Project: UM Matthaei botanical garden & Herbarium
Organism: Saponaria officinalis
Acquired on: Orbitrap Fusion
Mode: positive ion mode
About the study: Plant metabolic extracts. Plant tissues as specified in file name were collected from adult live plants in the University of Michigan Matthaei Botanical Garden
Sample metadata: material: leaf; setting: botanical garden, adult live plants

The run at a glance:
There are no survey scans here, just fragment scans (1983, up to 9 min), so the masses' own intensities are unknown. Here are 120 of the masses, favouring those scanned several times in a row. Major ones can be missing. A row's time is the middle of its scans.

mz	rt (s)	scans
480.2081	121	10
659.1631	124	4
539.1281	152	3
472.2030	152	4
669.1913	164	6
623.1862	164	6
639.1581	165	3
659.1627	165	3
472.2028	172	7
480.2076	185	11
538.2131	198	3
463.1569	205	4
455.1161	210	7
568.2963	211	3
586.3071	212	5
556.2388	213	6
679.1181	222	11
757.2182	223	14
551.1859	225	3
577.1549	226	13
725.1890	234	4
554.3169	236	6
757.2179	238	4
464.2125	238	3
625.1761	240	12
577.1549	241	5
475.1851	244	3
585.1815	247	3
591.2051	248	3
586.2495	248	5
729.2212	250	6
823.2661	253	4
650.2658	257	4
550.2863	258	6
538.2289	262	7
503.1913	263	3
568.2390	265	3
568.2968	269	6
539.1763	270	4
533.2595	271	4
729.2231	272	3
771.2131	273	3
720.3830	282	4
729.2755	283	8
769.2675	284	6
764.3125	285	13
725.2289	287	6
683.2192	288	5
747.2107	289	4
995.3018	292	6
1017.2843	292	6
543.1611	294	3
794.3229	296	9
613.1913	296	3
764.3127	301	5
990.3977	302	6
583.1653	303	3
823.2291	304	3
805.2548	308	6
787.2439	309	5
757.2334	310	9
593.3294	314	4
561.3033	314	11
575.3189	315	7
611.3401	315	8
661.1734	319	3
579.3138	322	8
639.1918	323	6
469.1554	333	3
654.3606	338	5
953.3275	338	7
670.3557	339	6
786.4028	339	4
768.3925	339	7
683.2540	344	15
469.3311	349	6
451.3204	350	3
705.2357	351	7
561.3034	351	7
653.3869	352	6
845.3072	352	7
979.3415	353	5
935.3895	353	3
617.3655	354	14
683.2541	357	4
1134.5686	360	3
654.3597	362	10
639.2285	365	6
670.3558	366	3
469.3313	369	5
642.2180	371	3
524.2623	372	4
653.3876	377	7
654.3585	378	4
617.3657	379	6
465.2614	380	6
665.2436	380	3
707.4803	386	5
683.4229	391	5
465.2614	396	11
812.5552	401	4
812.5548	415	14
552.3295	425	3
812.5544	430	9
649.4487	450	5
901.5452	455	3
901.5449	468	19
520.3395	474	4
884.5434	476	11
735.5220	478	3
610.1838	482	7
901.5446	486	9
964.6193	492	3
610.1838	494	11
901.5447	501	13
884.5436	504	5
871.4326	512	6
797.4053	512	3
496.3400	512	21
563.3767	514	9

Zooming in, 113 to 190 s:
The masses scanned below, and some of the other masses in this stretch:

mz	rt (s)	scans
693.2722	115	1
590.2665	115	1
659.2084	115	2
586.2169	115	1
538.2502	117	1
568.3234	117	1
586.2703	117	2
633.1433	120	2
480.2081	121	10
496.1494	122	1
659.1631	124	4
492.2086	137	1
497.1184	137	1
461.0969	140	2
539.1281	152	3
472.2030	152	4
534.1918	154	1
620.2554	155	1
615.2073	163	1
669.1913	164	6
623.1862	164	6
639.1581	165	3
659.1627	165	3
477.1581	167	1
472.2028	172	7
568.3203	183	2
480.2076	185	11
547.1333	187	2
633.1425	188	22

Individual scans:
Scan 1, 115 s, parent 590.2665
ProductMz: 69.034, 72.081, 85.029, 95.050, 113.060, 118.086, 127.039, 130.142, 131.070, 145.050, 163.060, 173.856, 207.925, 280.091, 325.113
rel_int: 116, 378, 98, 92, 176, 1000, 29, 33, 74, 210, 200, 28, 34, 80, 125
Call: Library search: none. No formula scored well. Low-mass fragments fit 145.050 C6H9O4+, 131.070 C6H11O3+, 118.086 C5H12NO2+, 113.060 C6H9O2+, 95.050 C6H7O+, 85.029 C4H5O2+.

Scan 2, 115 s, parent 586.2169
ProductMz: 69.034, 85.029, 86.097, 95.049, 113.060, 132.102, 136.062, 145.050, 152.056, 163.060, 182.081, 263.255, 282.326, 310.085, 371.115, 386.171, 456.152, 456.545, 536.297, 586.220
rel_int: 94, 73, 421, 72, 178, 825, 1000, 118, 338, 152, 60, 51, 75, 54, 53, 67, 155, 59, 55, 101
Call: Tentative composition C26H33N7O7P+.
Peaks: 69.034 C4H5O+ | 85.029 C4H5O2+ | 86.097 C5H12N+ | 95.049 C6H7O+ | 113.060 C6H9O2+ | 132.102 C6H14NO2+ | 136.062 C5H6N5+ | 145.050 C6H9O4+ | 586.220 C26H33N7O7P+ precursor
Structure candidates for C26H29N6O7P [M+NH4]+, most likely first: Fosdesdenosine sipalabenamide, CC(NP(=O)(OCC1CC(O)C(n2cnc3c(N)ncnc32)O1)Oc1ccccc1)C(=O)OCc1ccccc1: 0.44 | something else: 0.56

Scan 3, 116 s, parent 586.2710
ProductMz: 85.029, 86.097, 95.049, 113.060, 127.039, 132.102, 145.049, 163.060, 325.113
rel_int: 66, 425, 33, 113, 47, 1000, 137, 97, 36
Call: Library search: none. Formula candidates: C24H44NO15+ 0.87. If C24H44NO15+: assigned product ions: 163.060 C6H11O5+, 145.049 C6H9O4+, 113.060 C6H9O2+, 85.029 C4H5O2+.

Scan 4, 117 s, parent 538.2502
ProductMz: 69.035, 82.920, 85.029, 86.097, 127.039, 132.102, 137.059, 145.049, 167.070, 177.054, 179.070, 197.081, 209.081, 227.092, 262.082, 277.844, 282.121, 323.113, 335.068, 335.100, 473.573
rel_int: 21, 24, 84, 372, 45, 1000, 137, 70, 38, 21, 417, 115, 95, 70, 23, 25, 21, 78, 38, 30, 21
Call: Tentative composition C23H40NO13+.
Peaks: 85.029 C4H5O2+ | 86.097 C5H12N+ | 132.102 C6H14NO2+ | 137.059 C8H9O2+ | 145.049 C6H9O4+ | 179.070 C10H11O3+ | 197.081 C10H13O4+ | 209.081 C11H13O4+ | 227.092 C11H15O5+

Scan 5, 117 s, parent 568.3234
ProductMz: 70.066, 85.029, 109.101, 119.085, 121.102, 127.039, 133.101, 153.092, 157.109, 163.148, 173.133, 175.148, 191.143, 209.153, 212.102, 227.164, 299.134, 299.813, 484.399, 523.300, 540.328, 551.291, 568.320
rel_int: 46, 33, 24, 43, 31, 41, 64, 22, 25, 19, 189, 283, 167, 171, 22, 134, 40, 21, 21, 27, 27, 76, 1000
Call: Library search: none. No formula scored well. Low-mass fragments fit 173.133 C13H17+, 163.148 C12H19+, 157.109 C6H13N4O+, 133.101 C10H13+, 119.085 C9H11+, 109.101 C8H13+.

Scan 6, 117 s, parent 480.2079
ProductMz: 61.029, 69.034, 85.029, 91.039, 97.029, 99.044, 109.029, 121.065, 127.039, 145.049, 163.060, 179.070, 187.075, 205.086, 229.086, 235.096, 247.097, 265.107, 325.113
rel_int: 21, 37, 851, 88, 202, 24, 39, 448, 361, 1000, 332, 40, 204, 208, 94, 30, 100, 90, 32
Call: Tentatively OCC1OC(OCCc2ccc(OC3OC(CO)C(O)C(O)C3O)cc2)C(O)C(O)C1O or a related isomer (C20H30O12, [M+NH4]+).
Peaks: 85.029 C4H5O2+ | 91.039 C3H7O3+ | 97.029 C5H5O2+ | 121.065 C8H9O+ | 145.049 C6H9O4+ | 163.060 C6H11O5+ | 179.070 C10H11O3+ | 187.075 C12H11O2+ | 205.086 C12H13O3+ | 229.086 C14H13O3+ | 247.097 C14H15O4+

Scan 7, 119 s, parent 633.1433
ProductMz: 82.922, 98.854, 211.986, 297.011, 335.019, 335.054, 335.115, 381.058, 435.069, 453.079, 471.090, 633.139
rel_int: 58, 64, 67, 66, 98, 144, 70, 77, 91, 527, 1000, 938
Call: Tentatively Lutonarin, O=c1cc(-c2ccc(O)c(O)c2)oc2cc(OC3OC(CO)C(O)C(O)C3O)c(C3OC(CO)C(O)C(O)C3O)c(O)c12 or a related isomer (C27H30O16, [M+Na]+).
Peaks: 381.058 C18H14NaO8+ | 435.069 C21H16NaO9+ | 453.079 C21H18NaO10+ | 471.090 C21H20NaO11+ | 633.139 C27H30NaO16+ precursor
Structure candidates for C27H30O16 [M+Na]+, most likely first: Lutonarin, O=c1cc(-c2ccc(O)c(O)c2)oc2cc(OC3OC(CO)C(O)C(O)C3O)c(C3OC(CO)C(O)C(O)C3O)c(O)c12: 0.19 | Meloside L, O=c1cc(-c2ccc(O)c(O)c2)oc2cc(O)c(C3OC(CO)C(O)C(O)C3OC3OC(CO)C(O)C(O)C3O)c(O)c12: 0.06 | 2''-O-Galactopyranosylorientin, O=c1cc(-c2ccc(O)c(O)c2)oc2c(C3OC(CO)C(O)C(O)C3OC3OC(CO)C(O)C(O)C3O)c(O)cc(O)c12: 0.04 | something else: 0.71

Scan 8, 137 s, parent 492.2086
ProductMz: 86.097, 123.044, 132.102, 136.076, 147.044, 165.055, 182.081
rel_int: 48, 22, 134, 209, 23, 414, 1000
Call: Tentative composition C22H30N5O8+. This ion alone may not settle the call.
Peaks: 86.097 C5H12N+ | 132.102 C6H14NO2+ | 136.076 C8H10NO+ | 165.055 C9H9O3+ | 182.081 C9H12NO3+

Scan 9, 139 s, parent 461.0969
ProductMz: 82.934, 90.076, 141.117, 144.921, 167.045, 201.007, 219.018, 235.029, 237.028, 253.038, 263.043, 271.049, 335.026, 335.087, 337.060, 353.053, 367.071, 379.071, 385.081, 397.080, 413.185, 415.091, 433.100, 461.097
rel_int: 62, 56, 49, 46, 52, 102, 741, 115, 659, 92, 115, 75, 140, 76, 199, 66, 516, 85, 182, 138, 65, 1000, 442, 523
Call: Likely metal adduct ion.

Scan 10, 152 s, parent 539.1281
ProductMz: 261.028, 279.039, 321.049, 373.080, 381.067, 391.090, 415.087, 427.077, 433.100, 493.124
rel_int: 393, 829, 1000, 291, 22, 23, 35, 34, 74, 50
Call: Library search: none. Formula candidates: C24H24N2NaO11+ 0.14.

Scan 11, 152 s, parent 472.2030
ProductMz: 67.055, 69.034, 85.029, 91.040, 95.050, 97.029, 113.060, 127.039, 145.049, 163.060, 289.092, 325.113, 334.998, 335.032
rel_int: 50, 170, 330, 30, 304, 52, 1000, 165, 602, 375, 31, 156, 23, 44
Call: C18H34NO13+; most likely C18H30O13 as [M+NH4]+. No structure assigned. Class: Organooxygen compounds.
Peaks: 67.055 C5H7+ | 69.034 C4H5O+ | 85.029 C4H5O2+ | 95.050 C6H7O+ | 97.029 C5H5O2+ | 113.060 C6H9O2+ | 145.049 C6H9O4+ | 163.060 C6H11O5+ | 325.113 C12H21O10+

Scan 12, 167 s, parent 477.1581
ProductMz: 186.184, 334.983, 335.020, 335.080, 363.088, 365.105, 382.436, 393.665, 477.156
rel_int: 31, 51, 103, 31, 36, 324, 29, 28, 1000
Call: C18H30NaO13+; most likely C18H30O13 as [M+Na]+. No structure assigned. This ion alone may not settle the call.
Peaks: 365.105 C12H22NaO11+ | 477.156 C18H30NaO13+ precursor

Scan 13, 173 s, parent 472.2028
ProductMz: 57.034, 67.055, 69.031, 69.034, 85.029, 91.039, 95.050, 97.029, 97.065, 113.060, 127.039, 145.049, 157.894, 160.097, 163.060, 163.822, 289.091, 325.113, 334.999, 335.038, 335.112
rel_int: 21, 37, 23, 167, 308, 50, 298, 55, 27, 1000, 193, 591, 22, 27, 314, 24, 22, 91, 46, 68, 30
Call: C18H34NO13+; most likely C18H30O13 as [M+NH4]+. No structure assigned.
Peaks: 69.034 C4H5O+ | 85.029 C4H5O2+ | 91.039 C3H7O3+ | 95.050 C6H7O+ | 97.029 C5H5O2+ | 113.060 C6H9O2+ | 145.049 C6H9O4+ | 163.060 C6H11O5+ | 325.113 C12H21O10+

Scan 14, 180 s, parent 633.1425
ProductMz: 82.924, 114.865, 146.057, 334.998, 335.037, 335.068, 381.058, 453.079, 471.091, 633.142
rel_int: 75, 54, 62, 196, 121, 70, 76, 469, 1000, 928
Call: Tentatively Lutonarin, O=c1cc(-c2ccc(O)c(O)c2)oc2cc(OC3OC(CO)C(O)C(O)C3O)c(C3OC(CO)C(O)C(O)C3O)c(O)c12 or a related isomer (C27H30O16, [M+Na]+).
Peaks: 335.037 C13H12NaO9+ | 381.058 C18H14NaO8+ | 453.079 C21H18NaO10+ | 471.091 C21H20NaO11+ | 633.142 C27H30NaO16+ precursor
Structure candidates for C27H30O16 [M+Na]+, most likely first: Lutonarin, O=c1cc(-c2ccc(O)c(O)c2)oc2cc(OC3OC(CO)C(O)C(O)C3O)c(C3OC(CO)C(O)C(O)C3O)c(O)c12: 0.19 | Meloside L, O=c1cc(-c2ccc(O)c(O)c2)oc2cc(O)c(C3OC(CO)C(O)C(O)C3OC3OC(CO)C(O)C(O)C3O)c(O)c12: 0.06 | 2''-O-Galactopyranosylorientin, O=c1cc(-c2ccc(O)c(O)c2)oc2c(C3OC(CO)C(O)C(O)C3OC3OC(CO)C(O)C(O)C3O)c(O)cc(O)c12: 0.04 | something else: 0.71

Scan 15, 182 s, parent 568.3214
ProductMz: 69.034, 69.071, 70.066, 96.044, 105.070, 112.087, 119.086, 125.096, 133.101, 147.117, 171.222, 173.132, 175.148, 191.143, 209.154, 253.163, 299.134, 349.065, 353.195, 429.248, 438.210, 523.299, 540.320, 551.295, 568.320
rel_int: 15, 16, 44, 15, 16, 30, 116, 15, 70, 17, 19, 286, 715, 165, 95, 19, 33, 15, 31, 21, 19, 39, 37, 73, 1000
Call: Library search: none. Formula candidates: C32H46N3O4S+ 0.21. Mass differences fit NH3 to 551.295. Low-mass fragments fit 173.132 C13H17+, 133.101 C10H13+, 119.086 C9H11+.

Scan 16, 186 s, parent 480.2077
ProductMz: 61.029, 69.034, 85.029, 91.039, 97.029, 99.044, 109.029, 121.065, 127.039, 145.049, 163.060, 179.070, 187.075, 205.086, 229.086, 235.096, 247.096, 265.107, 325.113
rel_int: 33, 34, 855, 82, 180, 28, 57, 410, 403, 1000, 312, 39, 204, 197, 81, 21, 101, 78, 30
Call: Tentatively OCC1OC(OCCc2ccc(OC3OC(CO)C(O)C(O)C3O)cc2)C(O)C(O)C1O or a related isomer (C20H30O12, [M+NH4]+).
Peaks: 85.029 C4H5O2+ | 91.039 C3H7O3+ | 97.029 C5H5O2+ | 109.029 C6H5O2+ | 121.065 C8H9O+ | 145.049 C6H9O4+ | 163.060 C6H11O5+ | 187.075 C12H11O2+ | 205.086 C12H13O3+ | 229.086 C14H13O3+ | 247.096 C14H15O4+

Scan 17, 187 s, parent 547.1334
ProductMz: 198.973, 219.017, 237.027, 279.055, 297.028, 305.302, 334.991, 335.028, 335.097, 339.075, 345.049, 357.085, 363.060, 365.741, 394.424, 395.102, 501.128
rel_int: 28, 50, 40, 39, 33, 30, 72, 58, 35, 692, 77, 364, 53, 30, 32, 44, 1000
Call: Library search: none. Formula candidates: C26H24N2NaO10+ 0.11; C22H28ClN2O12+ 0.08. Mass differences fit CH2O2 to 501.128.

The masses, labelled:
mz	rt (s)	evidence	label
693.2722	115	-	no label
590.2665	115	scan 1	no label
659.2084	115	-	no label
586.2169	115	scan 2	tentatively C26H33N7O7P+
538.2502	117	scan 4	tentatively C23H40NO13+
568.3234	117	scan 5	no label
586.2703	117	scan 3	no label
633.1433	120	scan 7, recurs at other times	tentatively Lutonarin or an isomer, C27H30O16 [M+Na]+ (perhaps background, or a peak's tail)
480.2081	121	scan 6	tentatively OCC1OC(OCCc2ccc(OC3OC(CO)C(O)C(O)C3O)cc2)C(O)C(O)C1O or an isomer, C20H30O12 [M+NH4]+
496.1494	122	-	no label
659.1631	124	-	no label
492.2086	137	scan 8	tentatively C22H30N5O8+
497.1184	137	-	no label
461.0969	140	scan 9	probably a metal adduct ion
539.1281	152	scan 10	no label
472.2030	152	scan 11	probably C18H30O13 [M+NH4]+
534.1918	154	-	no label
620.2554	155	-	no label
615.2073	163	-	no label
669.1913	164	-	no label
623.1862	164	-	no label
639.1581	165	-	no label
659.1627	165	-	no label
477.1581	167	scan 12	probably C18H30O13 [M+Na]+
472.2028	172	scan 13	probably C18H30O13 [M+NH4]+
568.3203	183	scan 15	no label
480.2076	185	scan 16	tentatively OCC1OC(OCCc2ccc(OC3OC(CO)C(O)C(O)C3O)cc2)C(O)C(O)C1O or an isomer, C20H30O12 [M+NH4]+
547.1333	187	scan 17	no label
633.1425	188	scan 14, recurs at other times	tentatively Lutonarin or an isomer, C27H30O16 [M+Na]+ (perhaps background, or a peak's tail)